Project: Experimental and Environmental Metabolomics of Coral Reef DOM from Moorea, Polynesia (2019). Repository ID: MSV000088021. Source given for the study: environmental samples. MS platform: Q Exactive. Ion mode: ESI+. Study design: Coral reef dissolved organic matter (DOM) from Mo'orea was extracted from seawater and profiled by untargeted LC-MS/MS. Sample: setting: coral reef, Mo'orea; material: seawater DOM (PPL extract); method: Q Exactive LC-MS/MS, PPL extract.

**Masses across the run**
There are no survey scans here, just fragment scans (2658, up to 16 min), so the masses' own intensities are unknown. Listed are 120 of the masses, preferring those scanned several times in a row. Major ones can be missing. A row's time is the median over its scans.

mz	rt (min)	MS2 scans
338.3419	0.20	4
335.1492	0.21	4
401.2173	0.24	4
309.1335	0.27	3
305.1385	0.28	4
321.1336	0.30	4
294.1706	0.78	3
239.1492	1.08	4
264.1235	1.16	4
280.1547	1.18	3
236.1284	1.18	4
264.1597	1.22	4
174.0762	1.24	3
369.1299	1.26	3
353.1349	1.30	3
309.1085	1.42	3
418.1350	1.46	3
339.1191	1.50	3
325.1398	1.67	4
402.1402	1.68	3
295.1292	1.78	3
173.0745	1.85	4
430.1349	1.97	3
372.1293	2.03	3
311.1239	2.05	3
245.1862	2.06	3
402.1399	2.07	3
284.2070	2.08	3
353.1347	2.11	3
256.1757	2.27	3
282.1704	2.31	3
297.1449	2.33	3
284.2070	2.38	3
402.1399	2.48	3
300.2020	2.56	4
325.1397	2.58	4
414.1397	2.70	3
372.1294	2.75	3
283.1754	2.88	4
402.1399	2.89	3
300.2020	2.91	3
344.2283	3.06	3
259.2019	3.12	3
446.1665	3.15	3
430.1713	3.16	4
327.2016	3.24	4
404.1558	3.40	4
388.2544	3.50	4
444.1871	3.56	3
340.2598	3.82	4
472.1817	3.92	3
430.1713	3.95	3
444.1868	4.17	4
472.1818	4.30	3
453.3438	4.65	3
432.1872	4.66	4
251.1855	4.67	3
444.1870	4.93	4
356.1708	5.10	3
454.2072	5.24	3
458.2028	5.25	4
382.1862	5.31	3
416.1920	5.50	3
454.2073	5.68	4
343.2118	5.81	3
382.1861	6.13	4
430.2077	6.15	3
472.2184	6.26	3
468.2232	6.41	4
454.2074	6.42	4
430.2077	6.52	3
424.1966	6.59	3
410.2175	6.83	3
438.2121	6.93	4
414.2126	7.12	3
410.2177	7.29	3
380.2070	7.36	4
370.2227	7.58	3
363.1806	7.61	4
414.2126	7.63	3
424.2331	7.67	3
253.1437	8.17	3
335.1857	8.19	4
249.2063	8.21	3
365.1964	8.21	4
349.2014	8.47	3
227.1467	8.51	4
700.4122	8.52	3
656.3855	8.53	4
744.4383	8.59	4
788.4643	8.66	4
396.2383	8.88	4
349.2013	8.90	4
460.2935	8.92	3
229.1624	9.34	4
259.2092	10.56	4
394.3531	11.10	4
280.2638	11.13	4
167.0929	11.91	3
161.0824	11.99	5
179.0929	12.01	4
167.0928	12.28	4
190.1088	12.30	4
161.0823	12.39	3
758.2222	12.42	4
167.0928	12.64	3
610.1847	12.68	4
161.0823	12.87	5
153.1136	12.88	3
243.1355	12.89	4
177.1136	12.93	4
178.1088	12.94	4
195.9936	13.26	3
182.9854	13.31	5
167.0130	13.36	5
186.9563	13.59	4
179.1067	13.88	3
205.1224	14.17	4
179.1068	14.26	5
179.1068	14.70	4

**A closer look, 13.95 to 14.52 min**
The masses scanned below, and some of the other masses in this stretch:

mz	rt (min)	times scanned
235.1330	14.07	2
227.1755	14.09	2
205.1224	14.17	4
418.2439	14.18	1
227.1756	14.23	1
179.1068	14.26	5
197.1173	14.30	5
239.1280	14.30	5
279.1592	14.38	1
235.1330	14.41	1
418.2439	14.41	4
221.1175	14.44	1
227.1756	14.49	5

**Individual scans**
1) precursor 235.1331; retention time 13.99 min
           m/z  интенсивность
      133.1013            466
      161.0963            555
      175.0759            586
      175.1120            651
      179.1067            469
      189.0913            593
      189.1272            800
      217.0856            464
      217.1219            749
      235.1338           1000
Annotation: Ion C14H19O3+, likely [M+H]+ of C14H18O3; structure open. Confidence 0.84.
Peak formulas, by exact mass: 133.1013 = C10H13+ (C4H6O3 lost); 161.0963 = C11H13O+ (C3H6O2 lost); 175.0759 = C11H11O2+ (C3H8O lost); 175.1120 = C12H15O+ (C2H4O2 lost); 179.1067 = C11H15O2+ (C3H4O lost); 189.0913 = C12H13O2+ (C2H6O lost); 189.1272 = C13H17O+ (CH2O2 lost); 217.1219 = C14H17O2+ (H2O lost); 235.1338 = C14H19O3+ (precursor)

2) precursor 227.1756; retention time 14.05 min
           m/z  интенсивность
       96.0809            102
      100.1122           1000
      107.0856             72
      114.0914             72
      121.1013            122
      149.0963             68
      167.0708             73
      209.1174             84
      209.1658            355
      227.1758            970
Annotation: Ion formula C12H23N2O2+; adduct and structure open. Confidence 0.96.
Peak formulas, by exact mass: 96.0809 = C6H10N+ (C6H13NO2 lost); 100.1122 = C6H14N+ (C6H9NO2 lost); 107.0856 = C8H11+ (C4H12N2O2 lost); 114.0914 = C6H12NO+ (C6H11NO lost); 121.1013 = C9H13+ (C3H10N2O2 lost); 149.0963 = C10H13O+; 209.1658 = C12H21N2O+ (H2O lost); 227.1758 = C12H23N2O2+ (precursor)

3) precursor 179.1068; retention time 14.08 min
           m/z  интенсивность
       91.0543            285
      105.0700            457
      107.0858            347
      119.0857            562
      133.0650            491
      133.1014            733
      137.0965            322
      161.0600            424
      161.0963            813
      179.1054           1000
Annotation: Ion formula C11H15O2+; adduct and structure open. Confidence 1.00.
Peak formulas, by exact mass: 91.0543 = C7H7+ (C4H8O2 lost); 105.0700 = C8H9+ (C3H6O2 lost); 107.0858 = C8H11+ (C3H4O2 lost); 119.0857 = C9H11+ (C2H4O2 lost); 133.0650 = C9H9O+ (C2H6O lost); 133.1014 = C10H13+ (CH2O2 lost); 137.0965 = C9H13O+ (C2H2O lost); 161.0963 = C11H13O+ (H2O lost); 179.1054 = C11H15O2+ (precursor)

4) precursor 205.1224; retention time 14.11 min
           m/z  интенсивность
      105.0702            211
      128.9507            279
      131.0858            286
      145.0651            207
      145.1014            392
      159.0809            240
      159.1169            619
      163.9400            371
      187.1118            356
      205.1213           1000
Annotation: Ion formula C13H17O2+; adduct and structure open. Confidence 0.99.
Possible structures for C13H16O2 [M+H]+ (probability): 8a-prop-2-enyl-3,4,7,8-tetrahydro-2H-naphthalene-1,6-dione, C=CCC12CCC(=O)C=C1CCCC2=O (0.07); C=CC1=CCC2C(=C)C(=O)OC2CC1C (0.06); something else (0.87)
Peak formulas, by exact mass: 105.0702 = C8H9+ (C5H8O2 lost); 131.0858 = C10H11+ (C3H6O2 lost); 145.0651 = C10H9O+ (C3H8O lost); 145.1014 = C11H13+ (C2H4O2 lost); 159.0809 = C11H11O+ (C2H6O lost); 159.1169 = C12H15+ (CH2O2 lost); 187.1118 = C13H15O+ (H2O lost); 205.1213 = C13H17O2+ (precursor)

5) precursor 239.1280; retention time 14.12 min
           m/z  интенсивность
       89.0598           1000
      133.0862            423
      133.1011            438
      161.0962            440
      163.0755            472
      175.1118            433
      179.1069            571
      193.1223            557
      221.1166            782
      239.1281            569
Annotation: Ion C13H19O4+, likely [M+H]+ of C13H18O4; structure open. Confidence 0.99.
Peak formulas, by exact mass: 89.0598 = C4H9O2+ (C9H10O2 lost); 133.0862 = C6H13O3+ (C7H6O lost); 133.1011 = C10H13+ (C3H6O4 lost); 161.0962 = C11H13O+ (C2H6O3 lost); 163.0755 = C10H11O2+ (C3H8O2 lost); 175.1118 = C12H15O+ (CH2O2 + H2O lost); 179.1069 = C11H15O2+ (C2H4O2 lost); 193.1223 = C12H17O2+ (CH2O2 lost); 221.1166 = C13H17O3+ (H2O lost); 239.1281 = C13H19O4+ (precursor)

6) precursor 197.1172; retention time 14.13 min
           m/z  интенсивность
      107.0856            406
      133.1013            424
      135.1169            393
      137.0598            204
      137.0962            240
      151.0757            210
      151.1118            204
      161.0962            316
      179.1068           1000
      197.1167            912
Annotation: C11H16O3, [M+H]+: Loliolide or an isomer (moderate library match). CC1(C)CC(O)CC2(C)OC(=O)C=C12. (Organoheterocyclic compounds > Benzofurans).
Peak formulas, by exact mass: 107.0856 = C8H11+ (C3H6O3 lost); 133.1013 = C10H13+ (CH2O2 + H2O lost); 135.1169 = C10H15+ (CH2O3 lost); 137.0598 = C8H9O2+ (C3H8O lost); 137.0962 = C9H13O+ (C2H4O2 lost); 151.0757 = C9H11O2+ (C2H6O lost); 151.1118 = C10H15O+ (CH2O2 lost); 161.0962 = C11H13O+ (2 H2O lost); 179.1068 = C11H15O2+ (H2O lost); 197.1167 = C11H17O3+ (precursor)

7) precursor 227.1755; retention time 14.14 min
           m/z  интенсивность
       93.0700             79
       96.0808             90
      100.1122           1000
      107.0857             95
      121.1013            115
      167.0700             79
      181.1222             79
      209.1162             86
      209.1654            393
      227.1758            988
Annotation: Best ion formula, uncertain: C12H23N2O2+. Confidence 0.81.
Peak formulas, by exact mass: 93.0700 = C7H9+ (C5H14N2O2 lost); 96.0808 = C6H10N+ (C6H13NO2 lost); 100.1122 = C6H14N+ (C6H9NO2 lost); 107.0857 = C8H11+ (C4H12N2O2 lost); 121.1013 = C9H13+ (C3H10N2O2 lost); 181.1222 = C11H17O2+ (CH6N2 lost); 209.1654 = C12H21N2O+ (H2O lost); 227.1758 = C12H23N2O2+ (precursor)

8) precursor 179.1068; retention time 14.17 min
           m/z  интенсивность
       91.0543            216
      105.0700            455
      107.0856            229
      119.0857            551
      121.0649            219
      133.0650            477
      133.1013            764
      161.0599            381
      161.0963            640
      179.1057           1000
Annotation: Ion formula C11H15O2+; adduct and structure open. Confidence 1.00.
Peak formulas, by exact mass: 91.0543 = C7H7+ (C4H8O2 lost); 105.0700 = C8H9+ (C3H6O2 lost); 107.0856 = C8H11+ (C3H4O2 lost); 119.0857 = C9H11+ (C2H4O2 lost); 121.0649 = C8H9O+ (C3H6O lost); 133.0650 = C9H9O+ (C2H6O lost); 133.1013 = C10H13+ (CH2O2 lost); 161.0963 = C11H13O+ (H2O lost); 179.1057 = C11H15O2+ (precursor)

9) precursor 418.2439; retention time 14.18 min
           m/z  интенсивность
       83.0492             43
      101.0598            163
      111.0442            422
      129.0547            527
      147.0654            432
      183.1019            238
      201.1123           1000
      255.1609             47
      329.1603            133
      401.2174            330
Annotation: [M+NH4]+ of C20H32O8. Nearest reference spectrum (AA-BD)2 cylic, C1CCC(=O)OCCCCOC(=O)CCCCC(=O)OCCCCOC(=O)C1; the fit is partial, so an isomer is as likely.
Peak formulas, by exact mass: 83.0492 = C5H7O+; 101.0598 = C5H9O2+; 111.0442 = C6H7O2+; 129.0547 = C6H9O3+; 147.0654 = C6H11O4+; 183.1019 = C10H15O3+; 201.1123 = C10H17O4+; 401.2174 = C20H33O8+ (NH3 lost)

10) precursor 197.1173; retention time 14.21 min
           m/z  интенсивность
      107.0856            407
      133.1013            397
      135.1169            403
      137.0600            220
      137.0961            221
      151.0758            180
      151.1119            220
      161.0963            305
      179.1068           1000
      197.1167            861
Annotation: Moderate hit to Loliolide, CC1(C)CC(O)CC2(C)OC(=O)C=C12; C11H16O3 as [M+H]+. The formula is firmer than the structure. (Organoheterocyclic compounds / Benzofurans).
Peak formulas, by exact mass: 107.0856 = C8H11+ (C3H6O3 lost); 133.1013 = C10H13+ (CH2O2 + H2O lost); 135.1169 = C10H15+ (CH2O3 lost); 137.0600 = C8H9O2+ (C3H8O lost); 137.0961 = C9H13O+ (C2H4O2 lost); 151.0758 = C9H11O2+ (C2H6O lost); 151.1119 = C10H15O+ (CH2O2 lost); 161.0963 = C11H13O+ (2 H2O lost); 179.1068 = C11H15O2+ (H2O lost); 197.1167 = C11H17O3+ (precursor)

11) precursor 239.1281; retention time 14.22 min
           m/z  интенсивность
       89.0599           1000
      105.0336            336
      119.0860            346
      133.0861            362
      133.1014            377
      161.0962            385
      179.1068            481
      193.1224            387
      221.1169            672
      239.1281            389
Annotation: Ion C13H19O4+, likely [M+H]+ of C13H18O4; structure open. Confidence 0.99.
Peak formulas, by exact mass: 89.0599 = C4H9O2+ (C9H10O2 lost); 105.0336 = C7H5O+ (C6H14O3 lost); 119.0860 = C9H11+ (C4H8O4 lost); 133.0861 = C6H13O3+ (C7H6O lost); 133.1014 = C10H13+ (C3H6O4 lost); 161.0962 = C11H13O+ (C2H6O3 lost); 179.1068 = C11H15O2+ (C2H4O2 lost); 193.1224 = C12H17O2+ (CH2O2 lost); 221.1169 = C13H17O3+ (H2O lost); 239.1281 = C13H19O4+ (precursor)

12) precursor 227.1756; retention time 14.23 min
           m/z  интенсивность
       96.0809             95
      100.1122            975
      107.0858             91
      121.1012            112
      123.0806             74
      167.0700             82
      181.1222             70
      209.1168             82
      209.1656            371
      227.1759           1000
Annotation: Ion formula C12H23N2O2+; adduct and structure open. Confidence 0.94.
Peak formulas, by exact mass: 96.0809 = C6H10N+ (C6H13NO2 lost); 100.1122 = C6H14N+ (C6H9NO2 lost); 107.0858 = C8H11+ (C4H12N2O2 lost); 121.1012 = C9H13+ (C3H10N2O2 lost); 123.0806 = C8H11O+ (C4H12N2O lost); 181.1222 = C11H17O2+ (CH6N2 lost); 209.1656 = C12H21N2O+ (H2O lost); 227.1759 = C12H23N2O2+ (precursor)

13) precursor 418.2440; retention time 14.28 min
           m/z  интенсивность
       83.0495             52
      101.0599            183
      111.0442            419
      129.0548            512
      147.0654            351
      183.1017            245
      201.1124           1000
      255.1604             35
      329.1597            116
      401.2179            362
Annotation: C20H32O8, [M+NH4]+: (AA-BD)2 cylic or an isomer (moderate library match). O=C1CCCCC(=O)OCCCCOC(=O)CCCCC(=O)OCCCCO1.
Peak formulas, by exact mass: 83.0495 = C5H7O+; 101.0599 = C5H9O2+; 111.0442 = C6H7O2+; 129.0548 = C6H9O3+; 147.0654 = C6H11O4+; 183.1017 = C10H15O3+; 201.1124 = C10H17O4+; 401.2179 = C20H33O8+ (NH3 lost)

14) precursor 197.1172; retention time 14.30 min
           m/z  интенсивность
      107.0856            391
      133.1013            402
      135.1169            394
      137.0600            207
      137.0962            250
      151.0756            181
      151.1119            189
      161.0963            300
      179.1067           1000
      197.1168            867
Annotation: C11H16O3, [M+H]+: Loliolide or an isomer (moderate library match). CC1(C)CC(O)CC2(C)OC(=O)C=C12. Class: Organoheterocyclic compounds / Benzofurans.
Peak formulas, by exact mass: 107.0856 = C8H11+ (C3H6O3 lost); 133.1013 = C10H13+ (CH2O2 + H2O lost); 135.1169 = C10H15+ (CH2O3 lost); 137.0600 = C8H9O2+ (C3H8O lost); 137.0962 = C9H13O+ (C2H4O2 lost); 151.0756 = C9H11O2+ (C2H6O lost); 151.1119 = C10H15O+ (CH2O2 lost); 161.0963 = C11H13O+ (2 H2O lost); 179.1067 = C11H15O2+ (H2O lost); 197.1168 = C11H17O3+ (precursor)

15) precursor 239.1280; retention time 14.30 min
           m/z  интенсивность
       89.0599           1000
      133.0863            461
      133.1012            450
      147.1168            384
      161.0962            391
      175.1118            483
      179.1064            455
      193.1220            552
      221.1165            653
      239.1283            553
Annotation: Ion C13H19O4+, likely [M+H]+ of C13H18O4; structure open. Confidence 0.98.
Peak formulas, by exact mass: 89.0599 = C4H9O2+ (C9H10O2 lost); 133.0863 = C6H13O3+ (C7H6O lost); 133.1012 = C10H13+ (C3H6O4 lost); 147.1168 = C11H15+ (C2H4O4 lost); 161.0962 = C11H13O+ (C2H6O3 lost); 175.1118 = C12H15O+ (CH2O2 + H2O lost); 179.1064 = C11H15O2+ (C2H4O2 lost); 193.1220 = C12H17O2+ (CH2O2 lost); 221.1165 = C13H17O3+ (H2O lost); 239.1283 = C13H19O4+ (precursor)

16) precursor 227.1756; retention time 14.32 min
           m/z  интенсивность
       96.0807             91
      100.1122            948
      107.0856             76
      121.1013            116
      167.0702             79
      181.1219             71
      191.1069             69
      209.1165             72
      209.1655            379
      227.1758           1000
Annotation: Ion formula C12H23N2O2+; adduct and structure open. Confidence 0.95.
Peak formulas, by exact mass: 96.0807 = C6H10N+ (C6H13NO2 lost); 100.1122 = C6H14N+ (C6H9NO2 lost); 107.0856 = C8H11+ (C4H12N2O2 lost); 121.1013 = C9H13+ (C3H10N2O2 lost); 181.1219 = C11H17O2+ (CH6N2 lost); 209.1655 = C12H21N2O+ (H2O lost); 227.1758 = C12H23N2O2+ (precursor)

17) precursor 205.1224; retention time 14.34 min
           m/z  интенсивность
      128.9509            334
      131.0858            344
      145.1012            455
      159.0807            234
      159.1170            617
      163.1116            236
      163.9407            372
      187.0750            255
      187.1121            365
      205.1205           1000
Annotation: Losses from the precursor: H2O to 187.1121, C2H2O to 163.1116, CH2O2 to 159.1170, C2H4O2 to 145.1012. Small ions: 163.1116 C11H15O+, 159.1170 C12H15+, 145.1012 C11H13+, 131.0858 C10H11+.

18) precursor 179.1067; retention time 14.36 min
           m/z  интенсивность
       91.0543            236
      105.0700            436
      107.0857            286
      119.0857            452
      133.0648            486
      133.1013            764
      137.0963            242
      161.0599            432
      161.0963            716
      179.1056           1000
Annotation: Ion formula C11H15O2+; adduct and structure open. Confidence 1.00.
Peak formulas, by exact mass: 91.0543 = C7H7+ (C4H8O2 lost); 105.0700 = C8H9+ (C3H6O2 lost); 107.0857 = C8H11+ (C3H4O2 lost); 119.0857 = C9H11+ (C2H4O2 lost); 133.0648 = C9H9O+ (C2H6O lost); 133.1013 = C10H13+ (CH2O2 lost); 137.0963 = C9H13O+ (C2H2O lost); 161.0963 = C11H13O+ (H2O lost); 179.1056 = C11H15O2+ (precursor)

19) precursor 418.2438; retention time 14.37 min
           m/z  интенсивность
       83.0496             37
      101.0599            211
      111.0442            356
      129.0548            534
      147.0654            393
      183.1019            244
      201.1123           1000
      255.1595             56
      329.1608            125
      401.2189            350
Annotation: [M+NH4]+ of C20H32O8. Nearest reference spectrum (AA-BD)2 cylic, O=C1CCCCC(=O)OCCCCOC(=O)CCCCC(=O)OCCCCO1; the fit is partial, so an isomer is as likely.
Peak formulas, by exact mass: 83.0496 = C5H7O+; 101.0599 = C5H9O2+; 111.0442 = C6H7O2+; 129.0548 = C6H9O3+; 147.0654 = C6H11O4+; 183.1019 = C10H15O3+; 201.1123 = C10H17O4+; 255.1595 = C14H23O4+ (C6H13NO4 lost)

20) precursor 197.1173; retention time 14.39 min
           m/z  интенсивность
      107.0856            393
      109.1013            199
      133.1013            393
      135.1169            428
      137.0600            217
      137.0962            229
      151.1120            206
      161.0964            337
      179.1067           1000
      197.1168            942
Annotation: Level 3: C11H16O3 | [M+H]+ | Loliolide or isomer | CC1(C)CC(O)CC2(C)OC(=O)C=C12. (Organoheterocyclic compounds / Benzofurans).
Peak formulas, by exact mass: 107.0856 = C8H11+ (C3H6O3 lost); 109.1013 = C8H13+ (C3H4O3 lost); 133.1013 = C10H13+ (CH2O2 + H2O lost); 135.1169 = C10H15+ (CH2O3 lost); 137.0600 = C8H9O2+ (C3H8O lost); 137.0962 = C9H13O+ (C2H4O2 lost); 151.1120 = C10H15O+ (CH2O2 lost); 161.0964 = C11H13O+ (2 H2O lost); 179.1067 = C11H15O2+ (H2O lost); 197.1168 = C11H17O3+ (precursor)

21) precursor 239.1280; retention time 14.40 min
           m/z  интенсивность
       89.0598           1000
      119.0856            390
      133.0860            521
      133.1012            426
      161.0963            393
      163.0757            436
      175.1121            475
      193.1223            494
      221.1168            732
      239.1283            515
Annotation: Ion C13H19O4+, likely [M+H]+ of C13H18O4; structure open. Confidence 0.99.
Peak formulas, by exact mass: 89.0598 = C4H9O2+ (C9H10O2 lost); 119.0856 = C9H11+ (C4H8O4 lost); 133.0860 = C6H13O3+ (C7H6O lost); 133.1012 = C10H13+ (C3H6O4 lost); 161.0963 = C11H13O+ (C2H6O3 lost); 163.0757 = C10H11O2+ (C3H8O2 lost); 175.1121 = C12H15O+ (CH2O2 + H2O lost); 193.1223 = C12H17O2+ (CH2O2 lost); 221.1168 = C13H17O3+ (H2O lost); 239.1283 = C13H19O4+ (precursor)

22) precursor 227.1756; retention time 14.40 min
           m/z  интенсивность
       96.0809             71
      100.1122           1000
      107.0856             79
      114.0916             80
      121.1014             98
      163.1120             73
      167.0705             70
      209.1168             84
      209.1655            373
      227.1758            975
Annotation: Ion formula C12H23N2O2+; adduct and structure open. Confidence 0.97.
Peak formulas, by exact mass: 96.0809 = C6H10N+ (C6H13NO2 lost); 100.1122 = C6H14N+ (C6H9NO2 lost); 107.0856 = C8H11+ (C4H12N2O2 lost); 114.0916 = C6H12NO+ (C6H11NO lost); 121.1014 = C9H13+ (C3H10N2O2 lost); 163.1120 = C11H15O+; 209.1655 = C12H21N2O+ (H2O lost); 227.1758 = C12H23N2O2+ (precursor)

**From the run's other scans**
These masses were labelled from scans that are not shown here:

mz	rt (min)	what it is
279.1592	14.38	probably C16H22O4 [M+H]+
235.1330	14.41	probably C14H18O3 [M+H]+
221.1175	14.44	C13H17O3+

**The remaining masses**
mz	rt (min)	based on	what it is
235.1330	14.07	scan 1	probably C14H18O3 [M+H]+
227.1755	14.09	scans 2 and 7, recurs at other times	C12H23N2O2+ (perhaps background, or a peak's tail)
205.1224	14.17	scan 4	C13H17O2+
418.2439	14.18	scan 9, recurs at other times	tentatively (AA-BD)2 cylic or an isomer, C20H32O8 [M+NH4]+, usually a lab contaminant (perhaps background, or a peak's tail)
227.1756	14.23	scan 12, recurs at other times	C12H23N2O2+ (perhaps background, or a peak's tail)
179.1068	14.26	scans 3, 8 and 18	C11H15O2+
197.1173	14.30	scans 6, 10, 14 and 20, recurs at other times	tentatively Loliolide or an isomer, C11H16O3 [M+H]+ (perhaps background, or a peak's tail)
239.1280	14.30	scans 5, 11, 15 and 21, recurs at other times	probably C13H18O4 [M+H]+ (perhaps background, or a peak's tail)
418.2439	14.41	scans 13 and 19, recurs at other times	tentatively (AA-BD)2 cylic or an isomer, C20H32O8 [M+NH4]+, usually a lab contaminant (perhaps background, or a peak's tail)
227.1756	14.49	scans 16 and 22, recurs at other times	C12H23N2O2+ (perhaps background, or a peak's tail)